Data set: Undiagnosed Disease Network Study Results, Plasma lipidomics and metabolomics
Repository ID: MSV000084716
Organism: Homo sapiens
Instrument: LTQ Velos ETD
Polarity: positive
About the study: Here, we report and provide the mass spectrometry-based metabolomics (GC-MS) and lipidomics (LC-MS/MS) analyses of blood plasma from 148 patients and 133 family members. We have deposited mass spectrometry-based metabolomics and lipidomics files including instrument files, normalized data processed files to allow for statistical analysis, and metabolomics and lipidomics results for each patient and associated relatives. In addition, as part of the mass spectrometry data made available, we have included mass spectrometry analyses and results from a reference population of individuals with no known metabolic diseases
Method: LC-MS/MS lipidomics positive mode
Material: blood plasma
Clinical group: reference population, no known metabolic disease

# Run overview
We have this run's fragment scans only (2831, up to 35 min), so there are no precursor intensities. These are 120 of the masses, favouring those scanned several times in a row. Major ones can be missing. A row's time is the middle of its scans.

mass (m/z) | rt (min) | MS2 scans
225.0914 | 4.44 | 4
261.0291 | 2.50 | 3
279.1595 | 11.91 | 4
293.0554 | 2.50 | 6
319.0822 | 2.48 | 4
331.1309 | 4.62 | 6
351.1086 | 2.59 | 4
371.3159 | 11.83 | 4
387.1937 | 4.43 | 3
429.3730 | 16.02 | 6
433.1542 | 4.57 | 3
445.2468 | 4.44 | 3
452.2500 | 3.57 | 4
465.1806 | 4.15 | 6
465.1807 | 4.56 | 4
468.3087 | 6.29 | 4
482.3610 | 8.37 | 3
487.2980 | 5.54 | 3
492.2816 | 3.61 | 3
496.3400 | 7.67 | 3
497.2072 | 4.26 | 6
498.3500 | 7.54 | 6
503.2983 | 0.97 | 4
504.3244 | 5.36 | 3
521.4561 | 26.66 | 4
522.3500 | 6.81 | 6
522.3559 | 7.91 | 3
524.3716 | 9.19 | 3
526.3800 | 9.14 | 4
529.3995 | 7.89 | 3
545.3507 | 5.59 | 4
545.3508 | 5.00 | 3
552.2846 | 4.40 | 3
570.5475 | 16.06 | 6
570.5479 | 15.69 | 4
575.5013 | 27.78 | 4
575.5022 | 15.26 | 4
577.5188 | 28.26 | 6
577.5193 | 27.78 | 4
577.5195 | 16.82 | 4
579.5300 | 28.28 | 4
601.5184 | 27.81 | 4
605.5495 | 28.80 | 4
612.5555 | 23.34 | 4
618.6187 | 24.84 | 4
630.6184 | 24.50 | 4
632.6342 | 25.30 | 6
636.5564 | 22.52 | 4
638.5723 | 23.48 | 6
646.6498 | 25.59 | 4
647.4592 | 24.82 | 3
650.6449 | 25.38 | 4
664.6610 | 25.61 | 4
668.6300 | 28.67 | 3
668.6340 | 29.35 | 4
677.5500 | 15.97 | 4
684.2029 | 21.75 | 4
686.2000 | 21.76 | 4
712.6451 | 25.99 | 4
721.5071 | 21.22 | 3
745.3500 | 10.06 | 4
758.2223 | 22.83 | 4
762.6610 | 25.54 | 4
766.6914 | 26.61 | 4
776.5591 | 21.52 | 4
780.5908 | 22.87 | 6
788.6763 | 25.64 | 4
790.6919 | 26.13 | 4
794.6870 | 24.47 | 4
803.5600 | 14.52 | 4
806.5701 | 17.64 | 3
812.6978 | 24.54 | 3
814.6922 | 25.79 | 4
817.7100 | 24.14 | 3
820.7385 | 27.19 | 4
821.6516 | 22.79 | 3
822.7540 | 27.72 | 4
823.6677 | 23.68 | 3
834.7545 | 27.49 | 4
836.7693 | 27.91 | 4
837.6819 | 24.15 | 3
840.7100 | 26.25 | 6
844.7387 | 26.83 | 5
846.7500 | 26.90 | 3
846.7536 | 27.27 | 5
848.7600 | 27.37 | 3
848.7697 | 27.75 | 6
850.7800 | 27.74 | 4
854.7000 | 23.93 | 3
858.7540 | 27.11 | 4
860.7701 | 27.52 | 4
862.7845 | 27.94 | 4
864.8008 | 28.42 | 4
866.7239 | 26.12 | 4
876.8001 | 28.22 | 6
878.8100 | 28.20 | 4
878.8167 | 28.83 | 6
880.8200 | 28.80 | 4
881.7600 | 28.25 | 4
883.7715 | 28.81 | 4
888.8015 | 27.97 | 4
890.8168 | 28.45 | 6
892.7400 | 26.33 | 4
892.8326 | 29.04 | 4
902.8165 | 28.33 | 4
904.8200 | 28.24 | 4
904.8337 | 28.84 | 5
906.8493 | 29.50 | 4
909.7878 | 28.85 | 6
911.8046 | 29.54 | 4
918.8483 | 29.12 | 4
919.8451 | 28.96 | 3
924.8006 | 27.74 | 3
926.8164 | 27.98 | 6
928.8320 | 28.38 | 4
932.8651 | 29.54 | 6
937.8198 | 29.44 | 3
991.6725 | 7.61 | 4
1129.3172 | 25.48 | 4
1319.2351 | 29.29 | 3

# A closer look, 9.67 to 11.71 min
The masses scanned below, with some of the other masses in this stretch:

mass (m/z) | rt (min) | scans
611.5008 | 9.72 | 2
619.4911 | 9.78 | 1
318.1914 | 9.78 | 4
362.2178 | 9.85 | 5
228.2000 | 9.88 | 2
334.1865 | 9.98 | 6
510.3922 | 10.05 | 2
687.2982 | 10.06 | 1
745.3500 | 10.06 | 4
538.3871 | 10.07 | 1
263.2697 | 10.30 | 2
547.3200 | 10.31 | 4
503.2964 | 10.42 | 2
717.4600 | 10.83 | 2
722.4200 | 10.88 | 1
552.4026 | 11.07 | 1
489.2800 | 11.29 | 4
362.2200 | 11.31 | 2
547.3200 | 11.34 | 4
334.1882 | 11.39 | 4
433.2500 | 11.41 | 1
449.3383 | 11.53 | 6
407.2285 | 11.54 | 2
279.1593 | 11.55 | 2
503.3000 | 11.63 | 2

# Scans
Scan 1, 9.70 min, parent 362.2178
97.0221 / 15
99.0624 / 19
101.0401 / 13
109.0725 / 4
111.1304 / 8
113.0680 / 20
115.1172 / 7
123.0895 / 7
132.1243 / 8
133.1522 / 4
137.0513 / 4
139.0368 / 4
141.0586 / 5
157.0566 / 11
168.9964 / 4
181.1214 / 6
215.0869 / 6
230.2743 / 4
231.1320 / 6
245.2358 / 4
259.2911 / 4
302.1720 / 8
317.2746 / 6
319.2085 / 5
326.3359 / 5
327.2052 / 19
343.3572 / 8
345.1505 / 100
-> Composition C17H32NO7+; not identified further. This scan alone may not settle the call. Some main peaks are unassigned, so the spectrum may be mixed.

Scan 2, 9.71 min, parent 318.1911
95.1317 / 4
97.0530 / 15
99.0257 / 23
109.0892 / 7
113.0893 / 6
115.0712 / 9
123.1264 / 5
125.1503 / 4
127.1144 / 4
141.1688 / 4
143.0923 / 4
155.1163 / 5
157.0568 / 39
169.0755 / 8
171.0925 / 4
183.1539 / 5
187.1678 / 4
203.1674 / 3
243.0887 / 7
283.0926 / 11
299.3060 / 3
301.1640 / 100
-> Ion formula probably C15H28NO6+. This scan alone may not settle the call.
Fragment ions:
m/z 301.1640 C15H25O6+ (loss of NH3)

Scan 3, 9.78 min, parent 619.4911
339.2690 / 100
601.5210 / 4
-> Ranked ion formulas (unconfirmed): C38H67O6+ 0.18. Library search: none.

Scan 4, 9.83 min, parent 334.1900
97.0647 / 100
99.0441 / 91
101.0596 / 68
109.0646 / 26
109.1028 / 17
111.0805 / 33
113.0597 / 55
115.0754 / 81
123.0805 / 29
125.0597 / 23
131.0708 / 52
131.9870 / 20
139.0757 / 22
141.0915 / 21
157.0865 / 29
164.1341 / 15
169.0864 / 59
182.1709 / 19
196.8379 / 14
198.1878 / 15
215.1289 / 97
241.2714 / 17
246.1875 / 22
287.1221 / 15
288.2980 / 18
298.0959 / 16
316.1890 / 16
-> Small ions: 157.0865 C8H13O3+, 141.0915 C8H13O2+, 131.0708 C6H11O3+, 123.0805 C8H11O+, 115.0754 C6H11O2+, 111.0805 C7H11O+, 99.0441 C5H7O2+. No confident formula. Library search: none.

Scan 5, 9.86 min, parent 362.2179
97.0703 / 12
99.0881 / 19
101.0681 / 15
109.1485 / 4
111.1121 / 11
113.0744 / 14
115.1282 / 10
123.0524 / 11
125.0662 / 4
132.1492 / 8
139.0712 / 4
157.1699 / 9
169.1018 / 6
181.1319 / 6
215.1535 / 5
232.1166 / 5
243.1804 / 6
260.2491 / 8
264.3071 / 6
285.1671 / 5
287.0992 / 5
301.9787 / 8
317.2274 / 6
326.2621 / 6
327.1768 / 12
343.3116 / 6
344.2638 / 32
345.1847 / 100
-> Composition C17H32NO7+; not identified further. This scan alone may not settle the call. Some main peaks are unassigned, so the spectrum may be mixed.

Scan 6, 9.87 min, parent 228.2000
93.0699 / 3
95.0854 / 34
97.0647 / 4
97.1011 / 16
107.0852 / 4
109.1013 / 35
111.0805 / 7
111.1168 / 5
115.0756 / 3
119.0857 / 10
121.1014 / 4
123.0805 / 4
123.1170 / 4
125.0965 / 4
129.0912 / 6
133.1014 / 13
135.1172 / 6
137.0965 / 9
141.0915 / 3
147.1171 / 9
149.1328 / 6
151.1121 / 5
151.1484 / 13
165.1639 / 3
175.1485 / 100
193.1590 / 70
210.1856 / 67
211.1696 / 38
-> No confident formula. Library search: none.

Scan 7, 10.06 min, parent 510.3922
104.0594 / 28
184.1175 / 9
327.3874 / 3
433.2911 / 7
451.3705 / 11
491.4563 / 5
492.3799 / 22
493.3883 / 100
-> Ion formula probably C26H57NO6P+.
Fragment ions:
m/z 492.3799 C26H55NO5P+ (loss of H2O)

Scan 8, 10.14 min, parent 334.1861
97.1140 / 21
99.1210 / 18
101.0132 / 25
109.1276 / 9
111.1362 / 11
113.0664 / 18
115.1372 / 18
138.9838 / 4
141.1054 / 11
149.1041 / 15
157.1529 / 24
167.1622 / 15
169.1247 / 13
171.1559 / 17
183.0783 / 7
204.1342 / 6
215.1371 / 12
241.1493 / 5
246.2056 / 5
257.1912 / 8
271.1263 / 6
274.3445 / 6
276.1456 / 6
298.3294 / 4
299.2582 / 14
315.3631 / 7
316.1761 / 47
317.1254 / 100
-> Composition C15H28NO7+; not identified further. This scan alone may not settle the call. Some main peaks are unassigned, so the spectrum may be mixed.

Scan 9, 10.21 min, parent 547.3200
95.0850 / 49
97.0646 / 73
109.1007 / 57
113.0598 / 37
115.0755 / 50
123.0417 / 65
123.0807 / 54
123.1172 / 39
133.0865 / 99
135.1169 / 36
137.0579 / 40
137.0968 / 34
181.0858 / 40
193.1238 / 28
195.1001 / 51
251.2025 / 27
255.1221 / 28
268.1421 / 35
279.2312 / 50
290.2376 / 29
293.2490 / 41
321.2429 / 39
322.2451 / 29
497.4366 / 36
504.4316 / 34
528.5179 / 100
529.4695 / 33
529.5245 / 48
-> Small ions: 137.0968 C9H13O+, 135.1169 C10H15+, 133.0865 C6H13O3+, 123.1172 C9H15+, 123.0807 C8H11O+, 115.0755 C6H11O2+, 113.0598 C6H9O2+, 109.1007 C8H13+, 95.0850 C7H11+. Often a marker: 133.0865 (polyethylene glycol unit); isomers are possible. No confident formula. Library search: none.

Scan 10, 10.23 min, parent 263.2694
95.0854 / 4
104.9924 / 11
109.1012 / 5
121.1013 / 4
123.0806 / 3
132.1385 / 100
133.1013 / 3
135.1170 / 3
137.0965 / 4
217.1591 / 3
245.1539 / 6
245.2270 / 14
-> Ion formula probably C14H35N2O2+.
Fragment ions:
m/z 95.0854 C7H11+
m/z 109.1012 C8H13+
m/z 132.1385 C7H18NO+

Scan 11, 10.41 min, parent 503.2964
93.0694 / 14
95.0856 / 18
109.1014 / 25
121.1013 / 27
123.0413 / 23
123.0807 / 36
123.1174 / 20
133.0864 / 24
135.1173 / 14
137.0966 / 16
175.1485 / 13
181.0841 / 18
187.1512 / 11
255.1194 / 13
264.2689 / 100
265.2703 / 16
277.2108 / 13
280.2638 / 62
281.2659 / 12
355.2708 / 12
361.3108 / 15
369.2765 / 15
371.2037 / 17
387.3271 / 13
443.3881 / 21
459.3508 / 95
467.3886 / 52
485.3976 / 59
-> Ion formula probably C27H44NaO7+. This scan alone may not settle the call.

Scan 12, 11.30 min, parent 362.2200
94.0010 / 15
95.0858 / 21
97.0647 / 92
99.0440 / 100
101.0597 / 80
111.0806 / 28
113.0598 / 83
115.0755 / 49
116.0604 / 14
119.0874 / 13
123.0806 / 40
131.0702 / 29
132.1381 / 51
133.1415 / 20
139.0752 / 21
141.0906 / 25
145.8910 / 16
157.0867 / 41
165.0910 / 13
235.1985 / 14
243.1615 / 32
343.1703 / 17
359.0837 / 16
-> Small ions: 157.0867 C8H13O3+, 132.1381 C7H18NO+, 123.0806 C8H11O+, 115.0755 C6H11O2+, 113.0598 C6H9O2+, 111.0806 C7H11O+, 95.0858 C7H11+. No confident formula. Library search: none.

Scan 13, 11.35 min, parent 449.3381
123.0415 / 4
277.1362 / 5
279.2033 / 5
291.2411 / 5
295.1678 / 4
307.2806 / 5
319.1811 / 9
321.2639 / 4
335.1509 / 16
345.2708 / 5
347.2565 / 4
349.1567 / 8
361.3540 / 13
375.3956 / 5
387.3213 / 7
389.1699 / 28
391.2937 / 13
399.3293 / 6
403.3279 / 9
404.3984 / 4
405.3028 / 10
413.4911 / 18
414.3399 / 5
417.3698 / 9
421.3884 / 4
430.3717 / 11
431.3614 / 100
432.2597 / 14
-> Ion formula probably C26H45N2O4+. This scan alone may not settle the call. Some main peaks are unassigned, so the spectrum may be mixed.

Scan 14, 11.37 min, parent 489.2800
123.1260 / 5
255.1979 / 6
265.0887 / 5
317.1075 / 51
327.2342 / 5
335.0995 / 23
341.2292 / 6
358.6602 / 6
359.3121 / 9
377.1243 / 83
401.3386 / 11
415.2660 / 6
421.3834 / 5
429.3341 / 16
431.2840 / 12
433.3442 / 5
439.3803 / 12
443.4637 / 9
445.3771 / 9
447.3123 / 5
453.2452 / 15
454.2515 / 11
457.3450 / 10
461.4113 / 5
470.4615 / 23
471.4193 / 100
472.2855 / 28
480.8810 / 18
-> Ion formula probably C26H42NaO7+. This scan alone may not settle the call. Some main peaks are unassigned, so the spectrum may be mixed.

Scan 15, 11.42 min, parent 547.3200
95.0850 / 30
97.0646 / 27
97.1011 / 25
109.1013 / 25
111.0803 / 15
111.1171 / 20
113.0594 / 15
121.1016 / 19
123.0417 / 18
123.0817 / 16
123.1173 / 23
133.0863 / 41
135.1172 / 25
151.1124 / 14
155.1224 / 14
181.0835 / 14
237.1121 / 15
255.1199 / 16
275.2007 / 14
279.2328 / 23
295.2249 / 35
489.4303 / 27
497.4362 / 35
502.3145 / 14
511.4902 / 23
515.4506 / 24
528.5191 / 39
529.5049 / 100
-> Small ions: 151.1124 C10H15O+, 135.1172 C10H15+, 133.0863 C6H13O3+, 123.1173 C9H15+, 121.1016 C9H13+, 111.1171 C8H15+, 109.1013 C8H13+, 97.1011 C7H13+, 95.0850 C7H11+. Often a marker: 133.0863 (polyethylene glycol unit); isomers are possible. No confident formula. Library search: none.

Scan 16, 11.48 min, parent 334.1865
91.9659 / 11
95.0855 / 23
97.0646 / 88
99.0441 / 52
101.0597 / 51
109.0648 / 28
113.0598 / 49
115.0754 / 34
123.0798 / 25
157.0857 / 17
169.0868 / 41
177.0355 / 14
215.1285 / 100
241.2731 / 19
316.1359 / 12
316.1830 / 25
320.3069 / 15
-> Ranked ion formulas (unconfirmed): C15H28NO7+ 0.78. If C15H28NO7+: assigned ions: 215.1285 C11H19O4+, 169.0868 C9H13O3+, 157.0857 C8H13O3+, 123.0798 C8H11O+, 115.0754 C6H11O2+, 113.0598 C6H9O2+, 109.0648 C7H9O+, 101.0597 C5H9O2+, 99.0441 C5H7O2+, 97.0646 C6H9O+, 95.0855 C7H11+. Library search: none.

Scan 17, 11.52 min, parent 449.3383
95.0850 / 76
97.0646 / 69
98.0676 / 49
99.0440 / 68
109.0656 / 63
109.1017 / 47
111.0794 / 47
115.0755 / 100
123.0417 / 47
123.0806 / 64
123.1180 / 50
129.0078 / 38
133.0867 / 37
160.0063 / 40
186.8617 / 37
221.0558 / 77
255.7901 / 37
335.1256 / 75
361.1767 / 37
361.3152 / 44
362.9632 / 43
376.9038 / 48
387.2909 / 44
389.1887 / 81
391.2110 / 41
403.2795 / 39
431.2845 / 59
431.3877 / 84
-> Ion formula probably C26H45N2O4+. This scan alone may not settle the call.

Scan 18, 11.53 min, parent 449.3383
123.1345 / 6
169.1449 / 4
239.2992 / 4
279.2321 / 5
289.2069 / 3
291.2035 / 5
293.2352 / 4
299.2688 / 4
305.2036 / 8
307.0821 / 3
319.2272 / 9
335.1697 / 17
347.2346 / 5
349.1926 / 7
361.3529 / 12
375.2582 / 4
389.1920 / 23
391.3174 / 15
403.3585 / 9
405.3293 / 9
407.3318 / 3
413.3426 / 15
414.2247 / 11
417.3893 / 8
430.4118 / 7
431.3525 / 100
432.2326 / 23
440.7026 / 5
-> Ion formula probably C26H45N2O4+. This scan alone may not settle the call. Some main peaks are unassigned, so the spectrum may be mixed.

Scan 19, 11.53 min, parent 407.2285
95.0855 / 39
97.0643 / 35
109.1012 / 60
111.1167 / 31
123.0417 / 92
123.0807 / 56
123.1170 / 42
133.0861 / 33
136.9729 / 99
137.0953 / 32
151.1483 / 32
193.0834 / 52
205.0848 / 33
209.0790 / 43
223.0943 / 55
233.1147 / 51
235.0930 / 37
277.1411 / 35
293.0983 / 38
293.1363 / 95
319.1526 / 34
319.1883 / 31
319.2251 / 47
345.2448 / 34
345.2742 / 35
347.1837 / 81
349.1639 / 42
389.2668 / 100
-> Ion formula probably C20H39O4S2+. This scan alone may not settle the call.

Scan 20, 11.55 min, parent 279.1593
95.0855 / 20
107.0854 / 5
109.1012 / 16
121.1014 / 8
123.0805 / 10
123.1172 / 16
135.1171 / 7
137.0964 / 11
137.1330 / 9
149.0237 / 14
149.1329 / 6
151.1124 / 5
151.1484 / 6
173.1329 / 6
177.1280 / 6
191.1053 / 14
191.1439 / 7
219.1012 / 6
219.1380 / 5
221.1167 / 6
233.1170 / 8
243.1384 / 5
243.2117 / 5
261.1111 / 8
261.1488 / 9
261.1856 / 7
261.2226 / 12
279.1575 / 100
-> Ion C16H23O4+, likely [M+H]+ of C16H22O4; structure open. Class: Benzene and substituted derivatives. This scan alone may not settle the call.
Fragment ions:
m/z 95.0855 C7H11+
m/z 107.0854 C8H11+
m/z 109.1012 C8H13+
m/z 121.1014 C9H13+
m/z 123.0805 C8H11O+
m/z 123.1172 C9H15+
m/z 135.1171 C10H15+
m/z 137.0964 C9H13O+
m/z 137.1330 C10H17+
m/z 149.0237 C8H5O3+
m/z 149.1329 C11H17+
m/z 151.1124 C10H15O+
m/z 151.1484 C11H19+
m/z 173.1329 C13H17+
m/z 177.1280 C12H17O+
m/z 191.1439 C13H19O+ (loss of C3H4O3)
m/z 219.1012 C13H15O3+ (loss of C3H8O)
m/z 219.1380 C14H19O2+ (loss of C2H4O2)
m/z 221.1167 C13H17O3+ (loss of C3H6O)
m/z 233.1170 C14H17O3+ (loss of C2H6O)
m/z 243.1384 C16H19O2+ (loss of 2 H2O)
m/z 261.1488 C16H21O3+ (loss of H2O)
m/z 279.1575 precursor

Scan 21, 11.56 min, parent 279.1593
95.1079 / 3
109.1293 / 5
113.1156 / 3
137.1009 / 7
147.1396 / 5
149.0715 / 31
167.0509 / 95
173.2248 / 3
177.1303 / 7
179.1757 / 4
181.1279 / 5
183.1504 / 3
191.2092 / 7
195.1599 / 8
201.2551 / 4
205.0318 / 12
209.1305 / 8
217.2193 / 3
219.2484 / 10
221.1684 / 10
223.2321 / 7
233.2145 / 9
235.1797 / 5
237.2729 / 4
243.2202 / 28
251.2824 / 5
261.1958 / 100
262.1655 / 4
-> Composition C16H23O4+; not identified further. This scan alone may not settle the call. Some main peaks are unassigned, so the spectrum may be mixed.

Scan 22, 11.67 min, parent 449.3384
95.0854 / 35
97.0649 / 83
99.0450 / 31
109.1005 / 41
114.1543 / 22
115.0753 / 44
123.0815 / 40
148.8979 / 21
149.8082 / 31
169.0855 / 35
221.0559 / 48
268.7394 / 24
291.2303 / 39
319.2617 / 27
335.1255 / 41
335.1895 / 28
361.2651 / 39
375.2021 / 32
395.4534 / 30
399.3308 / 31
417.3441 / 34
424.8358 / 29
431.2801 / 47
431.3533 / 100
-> Ion formula probably C26H45N2O4+. This scan alone may not settle the call.

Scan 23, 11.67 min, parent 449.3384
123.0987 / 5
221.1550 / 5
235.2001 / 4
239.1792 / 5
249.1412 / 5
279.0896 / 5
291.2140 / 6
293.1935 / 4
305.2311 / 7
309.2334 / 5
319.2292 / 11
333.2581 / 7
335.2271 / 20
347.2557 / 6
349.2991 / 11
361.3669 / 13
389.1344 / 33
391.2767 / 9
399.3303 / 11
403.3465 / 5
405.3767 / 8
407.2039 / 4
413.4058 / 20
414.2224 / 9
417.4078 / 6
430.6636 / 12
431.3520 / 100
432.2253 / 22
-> Ion formula probably C26H45N2O4+. This scan alone may not settle the call. Some main peaks are unassigned, so the spectrum may be mixed.

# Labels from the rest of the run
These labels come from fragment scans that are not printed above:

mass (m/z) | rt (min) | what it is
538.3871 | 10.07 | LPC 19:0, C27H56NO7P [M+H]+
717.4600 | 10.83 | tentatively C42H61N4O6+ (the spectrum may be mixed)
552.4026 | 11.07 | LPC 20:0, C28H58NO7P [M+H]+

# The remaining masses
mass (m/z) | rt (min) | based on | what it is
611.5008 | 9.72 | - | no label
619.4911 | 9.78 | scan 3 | no label
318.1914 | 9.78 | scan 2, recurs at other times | tentatively C15H28NO6+ (perhaps background, or a peak's tail)
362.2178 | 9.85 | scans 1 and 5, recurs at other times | probably C17H32NO7+ (the spectrum may be mixed) (perhaps background, or a peak's tail)
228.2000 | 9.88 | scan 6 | no label
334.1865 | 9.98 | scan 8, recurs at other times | probably C15H28NO7+ (the spectrum may be mixed) (perhaps background, or a peak's tail)
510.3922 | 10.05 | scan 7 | tentatively C26H57NO6P+
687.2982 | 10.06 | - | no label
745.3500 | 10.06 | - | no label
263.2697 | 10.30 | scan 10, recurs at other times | tentatively C14H35N2O2+ (perhaps background, or a peak's tail)
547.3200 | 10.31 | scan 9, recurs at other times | no label (perhaps background, or a peak's tail)
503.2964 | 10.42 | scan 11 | tentatively C27H44NaO7+
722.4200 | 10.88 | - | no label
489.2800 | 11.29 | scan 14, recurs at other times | tentatively C26H42NaO7+ (the spectrum may be mixed) (perhaps background, or a peak's tail)
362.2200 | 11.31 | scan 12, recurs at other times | no label (perhaps background, or a peak's tail)
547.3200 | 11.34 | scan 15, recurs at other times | no label (perhaps background, or a peak's tail)
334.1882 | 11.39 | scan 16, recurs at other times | no label (perhaps background, or a peak's tail)
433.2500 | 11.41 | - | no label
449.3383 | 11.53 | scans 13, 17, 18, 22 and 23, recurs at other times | tentatively C26H45N2O4+ (the spectrum may be mixed) (perhaps background, or a peak's tail)
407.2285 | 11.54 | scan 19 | tentatively C20H39O4S2+
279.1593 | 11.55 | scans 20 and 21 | probably C16H22O4 [M+H]+
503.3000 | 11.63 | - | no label